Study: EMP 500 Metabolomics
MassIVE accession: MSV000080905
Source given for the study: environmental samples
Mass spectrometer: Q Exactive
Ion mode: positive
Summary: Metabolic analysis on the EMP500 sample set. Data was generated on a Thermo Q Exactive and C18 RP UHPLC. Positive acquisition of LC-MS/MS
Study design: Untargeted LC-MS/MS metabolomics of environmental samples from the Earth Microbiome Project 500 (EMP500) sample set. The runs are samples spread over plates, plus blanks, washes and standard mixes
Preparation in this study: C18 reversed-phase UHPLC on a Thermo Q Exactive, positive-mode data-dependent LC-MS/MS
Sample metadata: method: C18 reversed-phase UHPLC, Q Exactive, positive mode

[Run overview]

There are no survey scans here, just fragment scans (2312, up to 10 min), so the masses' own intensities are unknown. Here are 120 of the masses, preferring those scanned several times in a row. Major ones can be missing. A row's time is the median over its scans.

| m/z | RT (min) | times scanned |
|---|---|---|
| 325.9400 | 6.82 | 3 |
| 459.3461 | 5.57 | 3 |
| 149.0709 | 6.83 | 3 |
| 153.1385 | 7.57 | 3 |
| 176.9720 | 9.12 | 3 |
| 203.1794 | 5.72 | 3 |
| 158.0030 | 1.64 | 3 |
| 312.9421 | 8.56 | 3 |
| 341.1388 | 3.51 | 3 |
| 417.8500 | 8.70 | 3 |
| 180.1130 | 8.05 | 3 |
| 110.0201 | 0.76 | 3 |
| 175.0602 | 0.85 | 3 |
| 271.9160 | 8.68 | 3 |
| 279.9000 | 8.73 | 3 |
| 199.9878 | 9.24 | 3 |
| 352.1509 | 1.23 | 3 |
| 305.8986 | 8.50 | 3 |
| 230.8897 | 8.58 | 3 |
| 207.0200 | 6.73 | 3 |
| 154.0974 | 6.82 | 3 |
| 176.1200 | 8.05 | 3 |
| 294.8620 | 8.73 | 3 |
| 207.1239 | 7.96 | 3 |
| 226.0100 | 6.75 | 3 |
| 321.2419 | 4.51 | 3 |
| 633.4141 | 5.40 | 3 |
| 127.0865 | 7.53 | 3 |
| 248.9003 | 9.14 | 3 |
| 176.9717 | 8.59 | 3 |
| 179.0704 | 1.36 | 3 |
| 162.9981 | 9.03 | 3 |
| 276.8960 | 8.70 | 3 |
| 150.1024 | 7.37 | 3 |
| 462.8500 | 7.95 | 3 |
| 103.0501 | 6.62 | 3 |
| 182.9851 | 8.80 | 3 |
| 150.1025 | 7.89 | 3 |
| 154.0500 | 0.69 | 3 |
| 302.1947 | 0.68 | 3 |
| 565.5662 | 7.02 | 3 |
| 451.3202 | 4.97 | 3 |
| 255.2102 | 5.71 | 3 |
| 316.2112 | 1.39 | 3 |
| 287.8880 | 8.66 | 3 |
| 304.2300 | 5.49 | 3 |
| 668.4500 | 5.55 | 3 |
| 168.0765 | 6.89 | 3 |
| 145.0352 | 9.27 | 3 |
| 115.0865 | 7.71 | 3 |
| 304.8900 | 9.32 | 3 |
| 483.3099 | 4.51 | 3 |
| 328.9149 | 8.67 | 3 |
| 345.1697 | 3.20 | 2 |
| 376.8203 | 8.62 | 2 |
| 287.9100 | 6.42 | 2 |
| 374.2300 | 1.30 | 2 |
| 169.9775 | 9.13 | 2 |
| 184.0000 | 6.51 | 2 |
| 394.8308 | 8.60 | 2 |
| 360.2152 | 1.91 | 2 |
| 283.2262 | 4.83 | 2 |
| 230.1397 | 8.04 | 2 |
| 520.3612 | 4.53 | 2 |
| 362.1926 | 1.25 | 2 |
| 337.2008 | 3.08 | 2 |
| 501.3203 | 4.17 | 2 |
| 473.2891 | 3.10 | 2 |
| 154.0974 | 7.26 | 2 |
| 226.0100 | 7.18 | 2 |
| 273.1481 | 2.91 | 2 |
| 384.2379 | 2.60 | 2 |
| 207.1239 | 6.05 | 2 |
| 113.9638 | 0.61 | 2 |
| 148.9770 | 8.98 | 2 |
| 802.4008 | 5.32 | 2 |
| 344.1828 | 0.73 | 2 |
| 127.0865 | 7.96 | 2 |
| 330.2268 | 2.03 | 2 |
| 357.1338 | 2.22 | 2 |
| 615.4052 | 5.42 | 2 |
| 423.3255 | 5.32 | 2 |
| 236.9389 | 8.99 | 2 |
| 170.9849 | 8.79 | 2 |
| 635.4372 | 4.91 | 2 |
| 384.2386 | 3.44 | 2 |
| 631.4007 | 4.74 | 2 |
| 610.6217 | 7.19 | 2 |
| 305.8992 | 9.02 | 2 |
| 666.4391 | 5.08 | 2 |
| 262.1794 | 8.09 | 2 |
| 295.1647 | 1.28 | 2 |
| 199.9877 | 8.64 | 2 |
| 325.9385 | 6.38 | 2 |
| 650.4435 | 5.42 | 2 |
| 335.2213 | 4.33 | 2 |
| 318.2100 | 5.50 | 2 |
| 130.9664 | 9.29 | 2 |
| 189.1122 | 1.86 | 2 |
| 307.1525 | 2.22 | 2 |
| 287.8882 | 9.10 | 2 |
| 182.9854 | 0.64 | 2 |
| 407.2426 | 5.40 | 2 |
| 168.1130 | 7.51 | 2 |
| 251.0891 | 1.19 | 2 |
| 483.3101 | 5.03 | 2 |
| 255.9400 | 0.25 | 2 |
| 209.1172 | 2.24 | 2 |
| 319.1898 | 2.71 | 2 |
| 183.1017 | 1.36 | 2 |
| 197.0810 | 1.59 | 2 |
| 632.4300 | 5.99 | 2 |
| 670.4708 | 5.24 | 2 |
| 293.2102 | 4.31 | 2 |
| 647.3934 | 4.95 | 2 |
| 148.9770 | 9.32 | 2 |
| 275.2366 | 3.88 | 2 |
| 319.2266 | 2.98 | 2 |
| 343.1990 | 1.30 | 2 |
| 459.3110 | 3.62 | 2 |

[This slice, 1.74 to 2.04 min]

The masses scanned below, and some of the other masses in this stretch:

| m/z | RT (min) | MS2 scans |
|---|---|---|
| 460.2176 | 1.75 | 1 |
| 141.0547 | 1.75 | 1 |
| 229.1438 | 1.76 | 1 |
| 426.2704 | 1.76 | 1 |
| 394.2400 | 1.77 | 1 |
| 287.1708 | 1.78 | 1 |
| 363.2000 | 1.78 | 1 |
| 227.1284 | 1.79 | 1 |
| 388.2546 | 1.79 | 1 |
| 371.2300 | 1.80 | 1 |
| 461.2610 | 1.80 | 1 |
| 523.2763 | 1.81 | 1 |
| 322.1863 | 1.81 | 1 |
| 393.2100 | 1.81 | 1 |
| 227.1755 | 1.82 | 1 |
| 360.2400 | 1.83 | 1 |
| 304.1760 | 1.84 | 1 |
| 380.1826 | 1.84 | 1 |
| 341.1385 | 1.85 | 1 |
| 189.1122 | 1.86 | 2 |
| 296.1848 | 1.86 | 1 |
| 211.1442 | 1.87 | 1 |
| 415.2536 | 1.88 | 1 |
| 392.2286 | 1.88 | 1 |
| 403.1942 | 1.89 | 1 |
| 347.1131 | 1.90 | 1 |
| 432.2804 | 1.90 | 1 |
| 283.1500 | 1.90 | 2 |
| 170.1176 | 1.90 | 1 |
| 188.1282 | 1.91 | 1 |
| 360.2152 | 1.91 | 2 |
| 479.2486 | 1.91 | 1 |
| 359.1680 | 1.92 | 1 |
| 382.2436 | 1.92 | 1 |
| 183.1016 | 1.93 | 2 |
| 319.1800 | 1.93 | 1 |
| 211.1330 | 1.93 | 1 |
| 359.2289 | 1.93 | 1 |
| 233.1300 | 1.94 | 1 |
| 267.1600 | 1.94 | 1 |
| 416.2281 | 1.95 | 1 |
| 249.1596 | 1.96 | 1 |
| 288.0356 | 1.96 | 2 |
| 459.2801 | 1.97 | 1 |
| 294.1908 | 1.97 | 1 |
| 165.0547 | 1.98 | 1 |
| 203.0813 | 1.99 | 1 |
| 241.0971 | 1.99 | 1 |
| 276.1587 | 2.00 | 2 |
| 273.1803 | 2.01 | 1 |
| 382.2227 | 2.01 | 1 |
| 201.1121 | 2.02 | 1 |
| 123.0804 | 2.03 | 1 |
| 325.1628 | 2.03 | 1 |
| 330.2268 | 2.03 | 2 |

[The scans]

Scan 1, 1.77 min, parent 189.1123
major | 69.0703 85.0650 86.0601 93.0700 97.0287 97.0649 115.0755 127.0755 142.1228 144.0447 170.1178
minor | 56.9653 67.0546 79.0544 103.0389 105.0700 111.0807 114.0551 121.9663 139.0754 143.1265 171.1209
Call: Ion formula probably C9H17O4+.

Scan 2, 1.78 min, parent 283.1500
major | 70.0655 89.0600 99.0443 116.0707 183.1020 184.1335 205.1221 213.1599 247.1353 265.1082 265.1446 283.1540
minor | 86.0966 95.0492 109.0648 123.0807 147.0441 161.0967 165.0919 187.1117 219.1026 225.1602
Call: Low-mass fragments fit 165.0919 C10H13O2+, 116.0707 C5H10NO2+, 99.0443 C5H7O2+, 89.0600 C4H9O2+, 86.0966 C5H12N+, 70.0655 C4H8N+.

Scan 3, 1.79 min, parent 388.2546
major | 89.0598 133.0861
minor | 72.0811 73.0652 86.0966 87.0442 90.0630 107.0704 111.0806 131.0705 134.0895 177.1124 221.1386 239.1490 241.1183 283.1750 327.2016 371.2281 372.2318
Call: Likely Octaethylene glycol, OCCOCCOCCOCCOCCOCCOCCOCCO (C16H34O9, [M+NH4]+). Likely class: Organooxygen compounds.
Peak formulas, by exact mass: 89.0598 C4H9O2+ (piece *CCOCCO) | 177.1124 C8H17O4+ (piece *CCOCCOCCOCCO) | 371.2281 C16H35O9+
Candidates for C16H34O9 [M+NH4]+, with the chance of each: Octaethylene glycol, OCCOCCOCCOCCOCCOCCOCCOCCO (0.90) | other (0.10)

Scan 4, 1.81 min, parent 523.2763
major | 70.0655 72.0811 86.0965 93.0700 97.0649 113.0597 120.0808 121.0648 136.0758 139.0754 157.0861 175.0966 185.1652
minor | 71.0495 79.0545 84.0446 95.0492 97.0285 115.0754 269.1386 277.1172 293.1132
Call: Likely formula C25H38N4O8 ([M+H]+, ion C25H39N4O8+). Likely class: Polypeptides. This scan alone may not settle the call.
Peak formulas, by exact mass: 70.0655 C4H8N+ | 71.0495 C4H7O+ | 72.0811 C4H10N+ | 79.0545 C6H7+ | 84.0446 C4H6NO+ | 86.0965 C5H12N+ | 93.0700 C7H9+ | 95.0492 C6H7O+ | 97.0285 C5H5O2+ | 97.0649 C6H9O+ | 113.0597 C6H9O2+ | 115.0754 C6H11O2+ | 120.0808 C8H10N+ | 121.0648 C8H9O+ | 136.0758 C8H10NO+ | 139.0754 C8H11O2+ | 157.0861 C8H13O3+ | 175.0966 C8H15O4+ | 185.1652 C10H21N2O+ | 277.1172 C14H17N2O4+ | 293.1132 C14H17N2O5+

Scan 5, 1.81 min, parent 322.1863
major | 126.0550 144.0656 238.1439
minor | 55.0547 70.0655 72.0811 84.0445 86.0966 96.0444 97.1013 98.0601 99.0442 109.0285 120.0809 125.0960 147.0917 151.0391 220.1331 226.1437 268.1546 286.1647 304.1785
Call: Ion formula probably C14H28NO7+.
Peak formulas, by exact mass: 55.0547 C4H7+ | 70.0655 C4H8N+ | 72.0811 C4H10N+ | 84.0445 C4H6NO+ | 86.0966 C5H12N+ | 96.0444 C5H6NO+ | 97.1013 C7H13+ | 98.0601 C5H8NO+ | 99.0442 C5H7O2+ | 109.0285 C6H5O2+ | 120.0809 C8H10N+ | 125.0960 C8H13O+ | 126.0550 C6H8NO2+ | 144.0656 C6H10NO3+ | 151.0391 C8H7O3+ | 220.1331 C13H18NO2+ | 226.1437 C12H20NO3+ | 238.1439 C13H20NO3+ | 268.1546 C14H22NO4+ | 286.1647 C14H24NO5+
Candidates for C14H27NO7 [M+H]+, with the chance of each: CCCCCC(O)CC(=O)NC1C(O)OC(CO)C(O)C1O (in silico) (0.08) | CCCCOCCOC1OC(CO)C(O)C(O)C1NC(C)=O (0.05) | CC(=O)OCC1OC(OCCCCCCO)C(N)C(O)C1O (0.03) | other (0.84)

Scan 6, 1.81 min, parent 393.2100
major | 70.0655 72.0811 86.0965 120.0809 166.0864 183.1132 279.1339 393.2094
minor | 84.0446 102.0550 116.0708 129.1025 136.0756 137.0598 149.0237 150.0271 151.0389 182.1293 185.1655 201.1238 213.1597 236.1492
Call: Elutes with scan 3, and together they fit one molecule, C16H34O9, as [M+NH4]+ there and [M+Na]+ here. Going by this scan only: Low-mass fragments fit 129.1025 C6H13N2O+, 120.0809 C8H10N+, 116.0708 C5H10NO2+, 102.0550 C4H8NO2+, 86.0965 C5H12N+, 84.0446 C4H6NO+, 72.0811 C4H10N+, 70.0655 C4H8N+.

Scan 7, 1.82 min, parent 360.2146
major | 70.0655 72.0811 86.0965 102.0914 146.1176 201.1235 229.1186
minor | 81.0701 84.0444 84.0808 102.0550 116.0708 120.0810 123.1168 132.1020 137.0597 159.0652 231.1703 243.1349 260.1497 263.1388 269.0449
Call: Likely formula C16H29N3O6 ([M+H]+, ion C16H30N3O6+).
Peak formulas, by exact mass: 70.0655 C4H8N+ | 72.0811 C4H10N+ | 81.0701 C6H9+ | 84.0444 C4H6NO+ | 84.0808 C5H10N+ | 86.0965 C5H12N+ | 102.0550 C4H8NO2+ | 102.0914 C5H12NO+ | 116.0708 C5H10NO2+ | 120.0810 C8H10N+ | 123.1168 C9H15+ | 132.1020 C6H14NO2+ | 137.0597 C8H9O2+ | 146.1176 C7H16NO2+ | 159.0652 C7H11O4+ | 201.1235 C9H17N2O3+ | 229.1186 C10H17N2O4+ | 231.1703 C11H23N2O3+ | 243.1349 C11H19N2O4+ | 260.1497 C12H22NO5+ | 263.1388 C14H19N2O3+

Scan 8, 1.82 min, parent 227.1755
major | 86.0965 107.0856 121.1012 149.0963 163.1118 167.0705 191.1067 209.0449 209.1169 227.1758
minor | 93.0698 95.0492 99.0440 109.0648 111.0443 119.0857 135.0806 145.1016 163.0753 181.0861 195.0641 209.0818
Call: Ion formula probably C12H23N2O2+. This scan alone may not settle the call.
Peak formulas, by exact mass: 86.0965 C5H12N+ | 93.0698 C7H9+ | 95.0492 C6H7O+ | 99.0440 C5H7O2+ | 107.0856 C8H11+ | 109.0648 C7H9O+ | 111.0443 C6H7O2+ | 119.0857 C9H11+ | 135.0806 C9H11O+ | 149.0963 C10H13O+ | 163.1118 C11H15O+ | 227.1758 C12H23N2O2+ precursor

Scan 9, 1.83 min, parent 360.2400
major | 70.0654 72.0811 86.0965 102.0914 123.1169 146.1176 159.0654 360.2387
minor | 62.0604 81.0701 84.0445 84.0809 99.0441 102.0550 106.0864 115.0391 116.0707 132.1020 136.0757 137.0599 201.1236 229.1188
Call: Likely formula C18H33NO6 ([M+H]+, ion C18H34NO6+). This scan alone may not settle the call.
Peak formulas, by exact mass: 62.0604 C2H8NO+ | 70.0654 C4H8N+ | 72.0811 C4H10N+ | 81.0701 C6H9+ | 84.0445 C4H6NO+ | 84.0809 C5H10N+ | 86.0965 C5H12N+ | 99.0441 C5H7O2+ | 102.0550 C4H8NO2+ | 102.0914 C5H12NO+ | 106.0864 C4H12NO2+ | 115.0391 C5H7O3+ | 116.0707 C5H10NO2+ | 123.1169 C9H15+ | 132.1020 C6H14NO2+ | 136.0757 C8H10NO+ | 137.0599 C8H9O2+ | 146.1176 C7H16NO2+ | 159.0654 C7H11O4+ | 360.2387 C18H34NO6+ precursor

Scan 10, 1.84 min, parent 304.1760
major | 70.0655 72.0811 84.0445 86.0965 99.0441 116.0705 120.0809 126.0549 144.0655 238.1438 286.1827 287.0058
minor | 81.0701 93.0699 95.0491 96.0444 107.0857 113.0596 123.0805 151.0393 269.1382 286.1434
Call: Ion formula probably C14H26NO6+. The call may need more than this one scan.
Peak formulas, by exact mass: 81.0701 C6H9+ | 93.0699 C7H9+ | 95.0491 C6H7O+ | 99.0441 C5H7O2+ | 107.0857 C8H11+ | 113.0596 C6H9O2+ | 123.0805 C8H11O+ | 151.0393 C8H7O3+ | 238.1438 C13H20NO3+ | 269.1382 C14H21O5+

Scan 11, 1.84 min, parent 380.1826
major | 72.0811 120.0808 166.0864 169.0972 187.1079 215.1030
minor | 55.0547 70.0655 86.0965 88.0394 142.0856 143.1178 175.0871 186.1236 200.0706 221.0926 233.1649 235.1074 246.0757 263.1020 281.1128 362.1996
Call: Tentatively Val-Asp-Phe, CC(C)C(N)C(=O)NC(CC(=O)O)C(=O)NC(Cc1ccccc1)C(=O)O or a related isomer (C18H25N3O6, [M+H]+). Likely class: Polypeptides.
Peak formulas, by exact mass: 55.0547 C4H7+ | 70.0655 C4H8N+ | 72.0811 C4H10N+ | 86.0965 C5H12N+ | 88.0394 C3H6NO2+ | 120.0808 C8H10N+ | 143.1178 C7H15N2O+ | 166.0864 C9H12NO2+ | 169.0972 C8H13N2O2+ | 186.1236 C8H16N3O2+ | 187.1079 C8H15N2O3+ | 200.0706 C12H10NO2+ | 215.1030 C9H15N2O4+ | 233.1649 C14H21N2O+ | 235.1074 C12H15N2O3+ | 246.0757 C13H12NO4+ | 281.1128 C13H17N2O5+

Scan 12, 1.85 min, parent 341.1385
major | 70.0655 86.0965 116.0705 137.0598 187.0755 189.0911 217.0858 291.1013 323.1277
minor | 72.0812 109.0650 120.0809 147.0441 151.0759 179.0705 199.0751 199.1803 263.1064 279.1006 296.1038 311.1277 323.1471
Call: Neutral losses: H2O to 323.1277, CH2O to 311.1277. Low-mass fragments fit 120.0809 C8H10N+, 116.0705 C5H10NO2+, 109.0650 C7H9O+, 86.0965 C5H12N+, 72.0812 C4H10N+, 70.0655 C4H8N+.

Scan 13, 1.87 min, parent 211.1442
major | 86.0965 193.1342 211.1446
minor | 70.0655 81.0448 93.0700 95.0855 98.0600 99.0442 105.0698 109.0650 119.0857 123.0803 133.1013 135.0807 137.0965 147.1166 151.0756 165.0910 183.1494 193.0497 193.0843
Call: [M+H]+ of C11H18N2O2; probably Cyclo(proline-leucine), CC(C)CC1NC(=O)C2CCCN2C1=O or a near isomer.
Peak formulas, by exact mass: 70.0655 C4H8N+ | 81.0448 C4H5N2+ | 86.0965 C5H12N+ | 93.0700 C7H9+ | 95.0855 C7H11+ | 98.0600 C5H8NO+ | 99.0442 C5H7O2+ | 105.0698 C8H9+ | 109.0650 C7H9O+ | 119.0857 C9H11+ | 123.0803 C8H11O+ | 135.0807 C9H11O+ | 137.0965 C9H13O+ | 151.0756 C9H11O2+ | 165.0910 C10H13O2+ | 183.1494 C10H19N2O+ | 193.1342 C11H17N2O+ | 211.1446 C11H19N2O2+ precursor

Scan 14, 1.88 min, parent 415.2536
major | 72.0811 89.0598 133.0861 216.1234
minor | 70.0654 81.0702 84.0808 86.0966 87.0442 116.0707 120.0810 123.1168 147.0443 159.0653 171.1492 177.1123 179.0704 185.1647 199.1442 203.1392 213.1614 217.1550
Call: Low-mass fragments fit 123.1168 C9H15+, 89.0598 C4H9O2+, 87.0442 C4H7O2+, 86.0966 C5H12N+, 72.0811 C4H10N+, 70.0654 C4H8N+.

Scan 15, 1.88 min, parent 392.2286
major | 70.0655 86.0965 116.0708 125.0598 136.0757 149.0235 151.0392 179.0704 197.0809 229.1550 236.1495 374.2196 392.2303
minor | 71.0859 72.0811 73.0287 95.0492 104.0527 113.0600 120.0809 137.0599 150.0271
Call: Likely formula C19H29N5O4 ([M+H]+, ion C19H30N5O4+). This scan alone may not settle the call.
Peak formulas, by exact mass: 70.0655 C4H8N+ | 71.0859 C5H11+ | 72.0811 C4H10N+ | 73.0287 C3H5O2+ | 86.0965 C5H12N+ | 95.0492 C6H7O+ | 113.0600 C6H9O2+ | 116.0708 C5H10NO2+ | 120.0809 C8H10N+ | 125.0598 C7H9O2+ | 136.0757 C8H10NO+ | 137.0599 C8H9O2+ | 149.0235 C8H5O3+ | 151.0392 C8H7O3+ | 179.0704 C10H11O3+ | 197.0809 C10H13O4+ | 229.1550 C11H21N2O3+ | 374.2196 C19H28N5O3+ | 392.2303 C19H30N5O4+ precursor

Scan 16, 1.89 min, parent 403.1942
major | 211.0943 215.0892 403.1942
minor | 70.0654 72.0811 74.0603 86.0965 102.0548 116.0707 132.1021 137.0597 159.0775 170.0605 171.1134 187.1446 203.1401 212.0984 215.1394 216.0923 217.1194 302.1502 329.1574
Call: Low-mass fragments fit 116.0707 C5H10NO2+, 86.0965 C5H12N+, 72.0811 C4H10N+, 70.0654 C4H8N+.

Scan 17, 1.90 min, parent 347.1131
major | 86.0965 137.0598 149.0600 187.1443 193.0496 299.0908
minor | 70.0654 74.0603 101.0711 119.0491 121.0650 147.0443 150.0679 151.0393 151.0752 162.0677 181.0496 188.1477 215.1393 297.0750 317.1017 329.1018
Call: Neutral losses: H2O to 329.1018. Low-mass fragments fit 121.0650 C8H9O+, 101.0711 C4H9N2O+, 86.0965 C5H12N+, 74.0603 C3H8NO+, 70.0654 C4H8N+.

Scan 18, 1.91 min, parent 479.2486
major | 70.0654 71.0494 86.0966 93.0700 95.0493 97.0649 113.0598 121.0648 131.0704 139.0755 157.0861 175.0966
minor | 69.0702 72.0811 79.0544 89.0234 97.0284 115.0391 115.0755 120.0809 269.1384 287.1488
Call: Low-mass fragments fit 157.0861 C8H13O3+, 131.0704 C6H11O3+, 121.0648 C8H9O+, 120.0809 C8H10N+, 115.0755 C6H11O2+, 115.0391 C5H7O3+, 113.0598 C6H9O2+, 97.0649 C6H9O+, 97.0284 C5H5O2+, 95.0493 C6H7O+, 93.0700 C7H9+, 89.0234 C3H5O3+, 86.0966 C5H12N+, 79.0544 C6H7+, 72.0811 C4H10N+, 71.0494 C4H7O+, 70.0654 C4H8N+, 69.0702 C5H9+.

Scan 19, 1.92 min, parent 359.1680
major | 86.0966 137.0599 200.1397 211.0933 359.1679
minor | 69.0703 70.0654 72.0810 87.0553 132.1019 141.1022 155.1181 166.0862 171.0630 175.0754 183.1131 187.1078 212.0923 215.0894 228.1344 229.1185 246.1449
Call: Low-mass fragments fit 155.1181 C8H15N2O+, 87.0553 C3H7N2O+, 86.0966 C5H12N+, 70.0654 C4H8N+.

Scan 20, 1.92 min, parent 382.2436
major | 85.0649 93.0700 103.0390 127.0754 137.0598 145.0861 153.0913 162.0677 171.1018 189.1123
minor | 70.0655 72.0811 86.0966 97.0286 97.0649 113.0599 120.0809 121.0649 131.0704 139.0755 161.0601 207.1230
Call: Tentative formulas, best first: C17H36NO8+ 0.71. Under C17H36NO8+: fragments: 207.1230 C9H19O5+, 189.1123 C9H17O4+, 171.1018 C9H15O3+, 161.0601 C10H9O2+, 153.0913 C9H13O2+, 139.0755 C8H11O2+, 137.0598 C8H9O2+, 131.0704 C6H11O3+, 127.0754 C7H11O2+, 121.0649 C8H9O+, 113.0599 C6H9O2+, 103.0390 C4H7O3+, 97.0649 C6H9O+, 97.0286 C5H5O2+, 93.0700 C7H9+, 85.0649 C5H9O+.

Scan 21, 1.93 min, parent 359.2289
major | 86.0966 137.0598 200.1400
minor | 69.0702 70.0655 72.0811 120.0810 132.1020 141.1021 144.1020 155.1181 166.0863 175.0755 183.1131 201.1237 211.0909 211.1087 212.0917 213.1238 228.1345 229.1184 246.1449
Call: Tentatively Leu-Asn-Ile, CCC(C)C(NC(=O)C(CC(N)=O)NC(=O)C(N)CC(C)C)C(=O)O or a related isomer (C16H30N4O5, [M+H]+).
Peak formulas, by exact mass: 70.0655 C4H8N+ | 72.0811 C4H10N+ | 86.0966 C5H12N+ | 120.0810 C8H10N+ | 132.1020 C6H14NO2+ | 137.0598 C8H9O2+ | 141.1021 C7H13N2O+ | 144.1020 C7H14NO2+ | 155.1181 C8H15N2O+ | 166.0863 C9H12NO2+ | 183.1131 C9H15N2O2+ | 200.1400 C9H18N3O2+ | 201.1237 C9H17N2O3+ | 211.1087 C10H15N2O3+ | 212.0917 C10H14NO4+ | 213.1238 C10H17N2O3+ | 228.1345 C10H18N3O3+ | 229.1184 C10H17N2O4+ | 246.1449 C10H20N3O4+
Candidates for C16H30N4O5 [M+H]+, with the chance of each: Leu-Asn-Ile, CCC(C)C(NC(=O)C(CC(N)=O)NC(=O)C(N)CC(C)C)C(=O)O (0.17) | Ile-Asn-Ile, CCC(C)C(N)C(=O)NC(CC(N)=O)C(=O)NC(C(=O)O)C(C)CC (0.12) | Ile-Asn-Leu, CCC(C)C(N)C(=O)NC(CC(N)=O)C(=O)NC(CC(C)C)C(=O)O (0.07) | Leu-Asn-Leu, CC(C)CC(N)C(=O)NC(CC(N)=O)C(=O)NC(CC(C)C)C(=O)O (0.06) | other (0.58)

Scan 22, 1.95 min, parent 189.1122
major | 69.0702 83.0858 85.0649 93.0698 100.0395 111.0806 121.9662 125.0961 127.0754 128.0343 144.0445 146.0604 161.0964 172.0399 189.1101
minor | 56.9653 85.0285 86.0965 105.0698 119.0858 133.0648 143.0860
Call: Neutral losses: CH2O2 + H2O to 125.0961. Low-mass fragments fit 127.0754 C7H11O2+, 125.0961 C8H13O+, 111.0806 C7H11O+, 86.0965 C5H12N+, 85.0649 C5H9O+, 85.0285 C4H5O2+, 83.0858 C6H11+, 69.0702 C5H9+.

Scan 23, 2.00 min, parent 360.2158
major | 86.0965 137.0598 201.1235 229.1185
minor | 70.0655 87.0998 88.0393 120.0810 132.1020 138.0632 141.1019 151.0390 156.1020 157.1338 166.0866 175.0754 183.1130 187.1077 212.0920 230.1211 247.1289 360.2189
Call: Low-mass fragments fit 132.1020 C6H14NO2+, 86.0965 C5H12N+.

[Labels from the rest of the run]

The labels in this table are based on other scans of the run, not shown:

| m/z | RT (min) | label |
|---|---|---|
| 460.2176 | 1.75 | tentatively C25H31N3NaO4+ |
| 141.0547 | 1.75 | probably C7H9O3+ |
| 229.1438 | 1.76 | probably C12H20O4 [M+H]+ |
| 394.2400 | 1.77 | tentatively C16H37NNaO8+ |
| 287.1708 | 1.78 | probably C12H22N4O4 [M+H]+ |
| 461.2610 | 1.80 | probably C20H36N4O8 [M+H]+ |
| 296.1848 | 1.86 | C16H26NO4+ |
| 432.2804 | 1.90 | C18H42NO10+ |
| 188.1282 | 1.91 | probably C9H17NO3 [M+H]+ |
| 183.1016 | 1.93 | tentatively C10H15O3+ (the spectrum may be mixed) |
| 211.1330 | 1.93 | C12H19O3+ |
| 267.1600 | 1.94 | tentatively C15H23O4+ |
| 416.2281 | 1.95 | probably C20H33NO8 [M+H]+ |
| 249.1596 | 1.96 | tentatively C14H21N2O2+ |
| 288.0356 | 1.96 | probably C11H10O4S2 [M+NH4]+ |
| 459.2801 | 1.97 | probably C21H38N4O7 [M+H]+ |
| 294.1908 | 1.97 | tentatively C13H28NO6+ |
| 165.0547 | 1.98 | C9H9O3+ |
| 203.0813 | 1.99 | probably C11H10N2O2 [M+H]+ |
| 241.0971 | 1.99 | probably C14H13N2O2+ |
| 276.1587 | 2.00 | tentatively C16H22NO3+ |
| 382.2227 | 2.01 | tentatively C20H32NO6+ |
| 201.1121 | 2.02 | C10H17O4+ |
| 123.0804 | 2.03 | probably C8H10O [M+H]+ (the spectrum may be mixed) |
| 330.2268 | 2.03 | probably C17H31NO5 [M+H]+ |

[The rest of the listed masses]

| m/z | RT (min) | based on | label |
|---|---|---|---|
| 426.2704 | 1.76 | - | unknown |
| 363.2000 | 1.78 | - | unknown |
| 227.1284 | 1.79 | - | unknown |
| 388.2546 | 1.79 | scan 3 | likely Octaethylene glycol, C16H34O9 [M+NH4]+, usually a lab contaminant |
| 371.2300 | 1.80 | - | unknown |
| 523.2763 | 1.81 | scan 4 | probably C25H38N4O8 [M+H]+ |
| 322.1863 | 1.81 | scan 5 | tentatively C14H28NO7+ |
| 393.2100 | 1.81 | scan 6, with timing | probably [M+Na]+ of the molecule that gives 388.2546 (likely Octaethylene glycol), usually a lab contaminant |
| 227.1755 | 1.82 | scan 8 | tentatively C12H23N2O2+ |
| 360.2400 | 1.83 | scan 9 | probably C18H33NO6 [M+H]+ |
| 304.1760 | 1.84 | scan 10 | tentatively C14H26NO6+ |
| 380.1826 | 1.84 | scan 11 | tentatively Val-Asp-Phe or an isomer, C18H25N3O6 [M+H]+ |
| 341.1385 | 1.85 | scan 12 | unknown |
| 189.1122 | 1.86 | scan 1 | tentatively C9H17O4+ |
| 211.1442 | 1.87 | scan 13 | likely Cyclo(proline-leucine) or an isomer, C11H18N2O2 [M+H]+ |
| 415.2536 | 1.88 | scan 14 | unknown |
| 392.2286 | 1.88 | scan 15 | probably C19H29N5O4 [M+H]+ |
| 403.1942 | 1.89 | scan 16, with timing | probably [M+2Na-H]+ of the molecule that gives 359.2289 (tentatively Leu-Asn-Ile or an isomer) |
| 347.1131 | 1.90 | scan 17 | unknown |
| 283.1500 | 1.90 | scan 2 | unknown |
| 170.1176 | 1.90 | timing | probably [M+H-H2O]+ of the molecule that gives 188.1282 (C9H17NO3) |
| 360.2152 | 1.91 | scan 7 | probably C16H29N3O6 [M+H]+ |
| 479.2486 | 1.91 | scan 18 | unknown |
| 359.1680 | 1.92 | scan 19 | unknown |
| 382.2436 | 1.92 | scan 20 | unknown |
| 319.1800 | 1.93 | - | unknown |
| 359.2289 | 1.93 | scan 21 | tentatively Leu-Asn-Ile or an isomer, C16H30N4O5 [M+H]+ |
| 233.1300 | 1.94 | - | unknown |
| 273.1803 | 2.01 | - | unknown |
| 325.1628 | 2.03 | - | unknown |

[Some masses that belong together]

- At 1.79 min, 2 masses probably come from one molecule, likely Octaethylene glycol (C16H34O9), usually a lab contaminant: 388.2546 [M+NH4]+ and 393.2100 [M+Na]+.
- At 1.91 min, 2 masses probably come from one molecule, C9H17NO3: 188.1282 [M+H]+ and 170.1176 [M+H-H2O]+.
- At 1.93 min, 2 masses probably come from one molecule, tentatively Leu-Asn-Ile or an isomer (C16H30N4O5): 359.2289 [M+H]+ and 403.1942 [M+2Na-H]+.